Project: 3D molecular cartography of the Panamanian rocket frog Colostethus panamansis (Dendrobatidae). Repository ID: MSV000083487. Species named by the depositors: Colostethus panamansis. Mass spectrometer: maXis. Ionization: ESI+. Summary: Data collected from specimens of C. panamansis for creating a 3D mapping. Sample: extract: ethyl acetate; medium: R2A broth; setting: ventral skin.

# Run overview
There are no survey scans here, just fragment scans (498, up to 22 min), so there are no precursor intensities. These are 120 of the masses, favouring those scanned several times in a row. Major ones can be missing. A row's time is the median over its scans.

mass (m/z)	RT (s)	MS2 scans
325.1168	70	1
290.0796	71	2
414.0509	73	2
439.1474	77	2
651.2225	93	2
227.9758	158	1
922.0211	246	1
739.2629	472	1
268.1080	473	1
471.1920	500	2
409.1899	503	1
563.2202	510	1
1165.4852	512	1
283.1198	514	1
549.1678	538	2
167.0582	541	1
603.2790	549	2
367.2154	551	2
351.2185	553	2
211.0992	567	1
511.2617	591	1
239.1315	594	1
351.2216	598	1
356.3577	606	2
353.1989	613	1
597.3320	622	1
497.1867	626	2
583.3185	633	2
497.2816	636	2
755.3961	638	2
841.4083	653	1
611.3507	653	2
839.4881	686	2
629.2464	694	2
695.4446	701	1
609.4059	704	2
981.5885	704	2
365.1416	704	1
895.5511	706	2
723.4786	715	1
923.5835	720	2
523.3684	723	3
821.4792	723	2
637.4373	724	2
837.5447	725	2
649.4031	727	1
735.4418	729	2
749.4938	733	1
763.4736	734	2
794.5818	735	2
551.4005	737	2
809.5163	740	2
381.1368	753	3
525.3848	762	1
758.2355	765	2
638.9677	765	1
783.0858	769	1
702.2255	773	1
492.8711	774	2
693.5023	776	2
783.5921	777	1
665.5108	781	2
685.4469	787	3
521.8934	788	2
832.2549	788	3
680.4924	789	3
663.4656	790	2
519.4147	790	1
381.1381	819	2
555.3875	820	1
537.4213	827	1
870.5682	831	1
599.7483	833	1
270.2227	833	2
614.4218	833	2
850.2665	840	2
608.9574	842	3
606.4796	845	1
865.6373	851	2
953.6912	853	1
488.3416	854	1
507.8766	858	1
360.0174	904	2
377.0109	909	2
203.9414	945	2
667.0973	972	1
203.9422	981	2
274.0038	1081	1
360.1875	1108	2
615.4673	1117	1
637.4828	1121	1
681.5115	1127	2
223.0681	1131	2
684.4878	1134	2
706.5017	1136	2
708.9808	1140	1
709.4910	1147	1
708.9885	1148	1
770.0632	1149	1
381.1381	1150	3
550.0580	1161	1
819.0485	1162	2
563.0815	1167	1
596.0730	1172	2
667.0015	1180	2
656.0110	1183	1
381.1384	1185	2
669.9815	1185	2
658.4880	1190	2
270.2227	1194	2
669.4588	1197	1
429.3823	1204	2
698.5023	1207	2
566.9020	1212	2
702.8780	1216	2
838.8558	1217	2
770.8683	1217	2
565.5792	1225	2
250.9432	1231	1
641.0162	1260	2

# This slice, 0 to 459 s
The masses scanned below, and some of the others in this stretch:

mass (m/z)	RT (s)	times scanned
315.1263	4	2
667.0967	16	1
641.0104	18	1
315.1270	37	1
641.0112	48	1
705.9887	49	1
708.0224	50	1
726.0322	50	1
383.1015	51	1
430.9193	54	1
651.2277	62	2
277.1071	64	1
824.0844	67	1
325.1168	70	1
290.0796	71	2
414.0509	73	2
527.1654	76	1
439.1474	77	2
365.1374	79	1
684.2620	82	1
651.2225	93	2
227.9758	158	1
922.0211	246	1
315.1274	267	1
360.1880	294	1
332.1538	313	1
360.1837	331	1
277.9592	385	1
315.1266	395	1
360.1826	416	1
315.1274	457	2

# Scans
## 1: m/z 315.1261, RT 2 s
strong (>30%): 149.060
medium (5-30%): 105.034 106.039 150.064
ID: Likely Diethylene glycol dibenzoate, O=C(OCCOCCOC(=O)c1ccccc1)c1ccccc1 or a close isomer (C18H18O5, [M+H]+).
Candidates for C18H18O5 [M+H]+, with the chance of each: Diethylene glycol dibenzoate, O=C(OCCOCCOC(=O)c1ccccc1)c1ccccc1 (44%); not listed (56%)
Peak formulas, by exact mass: m/z 105.034 C7H5O+; m/z 149.060 C9H9O2+

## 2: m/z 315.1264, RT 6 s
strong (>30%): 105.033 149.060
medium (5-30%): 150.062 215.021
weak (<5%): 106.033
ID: Likely Diethylene glycol dibenzoate, O=C(OCCOCCOC(=O)c1ccccc1)c1ccccc1 or a close isomer (C18H18O5, [M+H]+).
Candidates for C18H18O5 [M+H]+, with the chance of each: Diethylene glycol dibenzoate, O=C(OCCOCCOC(=O)c1ccccc1)c1ccccc1 (44%); not listed (56%)
Peak formulas, by exact mass: m/z 105.033 C7H5O+; m/z 149.060 C9H9O2+

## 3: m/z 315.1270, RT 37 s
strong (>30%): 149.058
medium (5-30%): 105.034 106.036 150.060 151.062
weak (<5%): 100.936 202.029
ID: Likely Diethylene glycol dibenzoate, O=C(OCCOCCOC(=O)c1ccccc1)c1ccccc1 or a close isomer (C18H18O5, [M+H]+).
Candidates for C18H18O5 [M+H]+, with the chance of each: Diethylene glycol dibenzoate, O=C(OCCOCCOC(=O)c1ccccc1)c1ccccc1 (41%); not listed (59%)
Peak formulas, by exact mass: m/z 105.034 C7H5O+; m/z 149.058 C9H9O2+

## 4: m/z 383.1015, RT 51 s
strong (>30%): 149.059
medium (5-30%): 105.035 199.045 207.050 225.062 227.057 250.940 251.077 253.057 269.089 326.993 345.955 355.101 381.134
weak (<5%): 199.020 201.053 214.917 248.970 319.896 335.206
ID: Candidate ion formulas, none certain: C17H19O10+, score 0.24.

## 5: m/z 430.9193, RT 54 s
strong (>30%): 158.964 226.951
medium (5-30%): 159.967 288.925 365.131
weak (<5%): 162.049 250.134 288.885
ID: Likely inorganic or metal-containing ion.

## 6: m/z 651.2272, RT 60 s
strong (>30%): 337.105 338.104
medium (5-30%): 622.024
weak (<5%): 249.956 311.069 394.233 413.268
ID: Tentative composition C36H36NaO10+. This scan alone may not settle the call.

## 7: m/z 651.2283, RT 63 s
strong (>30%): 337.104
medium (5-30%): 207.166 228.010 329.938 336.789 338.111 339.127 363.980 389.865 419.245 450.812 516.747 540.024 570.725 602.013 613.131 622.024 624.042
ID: Tentative composition C36H36NaO10+. This scan alone may not settle the call.

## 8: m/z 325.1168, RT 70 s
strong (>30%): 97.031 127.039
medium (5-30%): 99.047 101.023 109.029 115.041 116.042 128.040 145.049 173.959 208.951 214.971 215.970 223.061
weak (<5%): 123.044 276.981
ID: Likely formula C12H20O10 ([M+H]+, ion C12H21O10+). This scan alone may not settle the call.
Peak formulas, by exact mass: m/z 101.023 C4H5O3+; m/z 109.029 C6H5O2+; m/z 115.041 C5H7O3+; m/z 123.044 C7H7O2+; m/z 127.039 C6H7O3+; m/z 145.049 C6H9O4+; m/z 223.061 C11H11O5+

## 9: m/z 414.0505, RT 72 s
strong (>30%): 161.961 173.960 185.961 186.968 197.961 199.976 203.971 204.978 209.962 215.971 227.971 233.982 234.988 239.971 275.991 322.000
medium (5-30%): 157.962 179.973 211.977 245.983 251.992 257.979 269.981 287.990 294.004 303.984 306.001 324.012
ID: Likely inorganic or metal-containing ion.

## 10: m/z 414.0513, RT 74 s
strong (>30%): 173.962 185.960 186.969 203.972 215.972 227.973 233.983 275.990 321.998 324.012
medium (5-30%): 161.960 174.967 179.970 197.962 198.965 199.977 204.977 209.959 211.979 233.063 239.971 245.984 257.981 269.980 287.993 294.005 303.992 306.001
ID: Likely inorganic or metal-containing ion.

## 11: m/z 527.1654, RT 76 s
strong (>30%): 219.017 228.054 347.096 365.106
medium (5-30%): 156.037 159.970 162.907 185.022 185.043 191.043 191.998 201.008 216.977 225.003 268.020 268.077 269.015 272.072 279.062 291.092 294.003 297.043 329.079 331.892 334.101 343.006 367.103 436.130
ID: Tentative composition C18H32NaO16+. This scan alone may not settle the call.
Peak formulas, by exact mass: m/z 269.015 C7H9O11+; m/z 291.092 C8H19O11+; m/z 347.096 C12H20NaO10+; m/z 365.106 C12H22NaO11+

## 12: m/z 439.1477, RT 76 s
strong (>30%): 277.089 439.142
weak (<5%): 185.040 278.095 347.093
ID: Likely formula C15H28O13 ([M+Na]+, ion C15H28NaO13+). This scan alone may not settle the call.
Candidates for C15H28O13 [M+Na]+, with the chance of each: OCC(O)COC1OC(CO)C(OC2OC(CO)C(O)C(O)C2O)C(O)C1O (5%); OCC(O)COC1OC(COC2OC(CO)C(O)C(O)C2O)C(O)C(O)C1O (3%); 2-(D-glucopyranosyloxy)-3-hydroxypropyl D-galactopyranoside, OCC(COC1OC(CO)C(O)C(O)C1O)OC1OC(CO)C(O)C(O)C1O (3%); OCC1OC(OCC(O)COC2OC(CO)C(O)C(O)C2O)C(O)C(O)C1O (3%); not listed (86%)
Peak formulas, by exact mass: m/z 277.089 C9H18NaO8+; m/z 439.142 C15H28NaO13+ (precursor)

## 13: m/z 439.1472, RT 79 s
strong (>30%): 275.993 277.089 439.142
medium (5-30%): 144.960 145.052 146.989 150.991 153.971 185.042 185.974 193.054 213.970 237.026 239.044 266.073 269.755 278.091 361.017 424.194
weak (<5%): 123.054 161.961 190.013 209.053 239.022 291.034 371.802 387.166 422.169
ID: Tentative composition C15H28NaO13+. This scan alone may not settle the call.

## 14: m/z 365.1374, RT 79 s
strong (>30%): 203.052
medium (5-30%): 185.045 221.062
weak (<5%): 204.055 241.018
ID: Tentative composition C20H22NaO5+. This ion alone may not settle the call. Much of the strong signal is not assigned to this ion.

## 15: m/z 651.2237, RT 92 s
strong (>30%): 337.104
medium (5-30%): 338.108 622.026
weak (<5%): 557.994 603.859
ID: Tentative composition C36H36NaO10+. This scan alone may not settle the call.

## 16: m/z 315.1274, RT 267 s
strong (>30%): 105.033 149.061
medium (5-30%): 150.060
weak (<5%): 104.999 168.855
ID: Likely Diethylene glycol dibenzoate, O=C(OCCOCCOC(=O)c1ccccc1)c1ccccc1 or a close isomer (C18H18O5, [M+H]+).
Candidates for C18H18O5 [M+H]+, with the chance of each: Diethylene glycol dibenzoate, O=C(OCCOCCOC(=O)c1ccccc1)c1ccccc1 (47%); not listed (53%)
Peak formulas, by exact mass: m/z 105.033 C7H5O+; m/z 149.061 C9H9O2+

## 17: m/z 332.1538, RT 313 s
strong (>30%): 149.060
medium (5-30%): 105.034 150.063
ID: [M+NH4]+ of C18H18O5; best candidate, uncertain: Diethylene glycol dibenzoate, O=C(OCCOCCOC(=O)c1ccccc1)c1ccccc1.
Candidates for C18H18O5 [M+NH4]+, with the chance of each: Diethylene glycol dibenzoate, O=C(OCCOCCOC(=O)c1ccccc1)c1ccccc1 (55%); not listed (45%)
Peak formulas, by exact mass: m/z 105.034 C7H5O+; m/z 149.060 C9H9O2+

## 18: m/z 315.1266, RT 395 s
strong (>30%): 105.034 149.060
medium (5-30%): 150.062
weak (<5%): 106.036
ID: Likely Diethylene glycol dibenzoate, O=C(OCCOCCOC(=O)c1ccccc1)c1ccccc1 or a close isomer (C18H18O5, [M+H]+).
Candidates for C18H18O5 [M+H]+, with the chance of each: Diethylene glycol dibenzoate, O=C(OCCOCCOC(=O)c1ccccc1)c1ccccc1 (47%); not listed (53%)
Peak formulas, by exact mass: m/z 105.034 C7H5O+; m/z 149.060 C9H9O2+

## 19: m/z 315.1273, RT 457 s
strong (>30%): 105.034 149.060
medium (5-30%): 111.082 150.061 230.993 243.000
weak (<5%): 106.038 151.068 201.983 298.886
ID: Likely Diethylene glycol dibenzoate, O=C(OCCOCCOC(=O)c1ccccc1)c1ccccc1 or a close isomer (C18H18O5, [M+H]+).
Candidates for C18H18O5 [M+H]+, with the chance of each: Diethylene glycol dibenzoate, O=C(OCCOCCOC(=O)c1ccccc1)c1ccccc1 (47%); not listed (53%)
Peak formulas, by exact mass: m/z 105.034 C7H5O+; m/z 111.082 C7H11O+; m/z 149.060 C9H9O2+

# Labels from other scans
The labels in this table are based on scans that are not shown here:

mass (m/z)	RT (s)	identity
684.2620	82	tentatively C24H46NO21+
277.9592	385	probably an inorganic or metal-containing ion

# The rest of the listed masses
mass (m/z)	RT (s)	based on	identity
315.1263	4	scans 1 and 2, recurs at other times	likely Diethylene glycol dibenzoate or an isomer, C18H18O5 [M+H]+, usually a lab contaminant (perhaps background, or a peak's tail)
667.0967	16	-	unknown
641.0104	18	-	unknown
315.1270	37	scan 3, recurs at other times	likely Diethylene glycol dibenzoate or an isomer, C18H18O5 [M+H]+, usually a lab contaminant (perhaps background, or a peak's tail)
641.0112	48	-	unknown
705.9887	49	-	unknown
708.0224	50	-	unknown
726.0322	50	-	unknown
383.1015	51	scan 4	unknown
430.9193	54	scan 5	probably an inorganic or metal-containing ion
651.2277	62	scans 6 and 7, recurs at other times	tentatively C36H36NaO10+ (perhaps background, or a peak's tail)
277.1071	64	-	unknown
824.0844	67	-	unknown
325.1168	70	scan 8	probably C12H20O10 [M+H]+
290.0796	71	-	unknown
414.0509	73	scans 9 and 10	probably an inorganic or metal-containing ion
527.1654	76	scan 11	tentatively C18H32NaO16+
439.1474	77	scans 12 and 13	probably C15H28O13 [M+Na]+
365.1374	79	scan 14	tentatively C20H22NaO5+ (the spectrum may be mixed)
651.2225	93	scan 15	tentatively C36H36NaO10+
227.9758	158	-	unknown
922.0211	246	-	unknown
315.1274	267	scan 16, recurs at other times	likely Diethylene glycol dibenzoate or an isomer, C18H18O5 [M+H]+, usually a lab contaminant (perhaps background, or a peak's tail)
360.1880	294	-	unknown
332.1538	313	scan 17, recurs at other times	tentatively Diethylene glycol dibenzoate, C18H18O5 [M+NH4]+, usually a lab contaminant (perhaps background, or a peak's tail)
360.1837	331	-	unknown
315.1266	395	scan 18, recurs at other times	likely Diethylene glycol dibenzoate or an isomer, C18H18O5 [M+H]+, usually a lab contaminant (perhaps background, or a peak's tail)
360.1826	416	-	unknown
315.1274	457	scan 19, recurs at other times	likely Diethylene glycol dibenzoate or an isomer, C18H18O5 [M+H]+, usually a lab contaminant (perhaps background, or a peak's tail)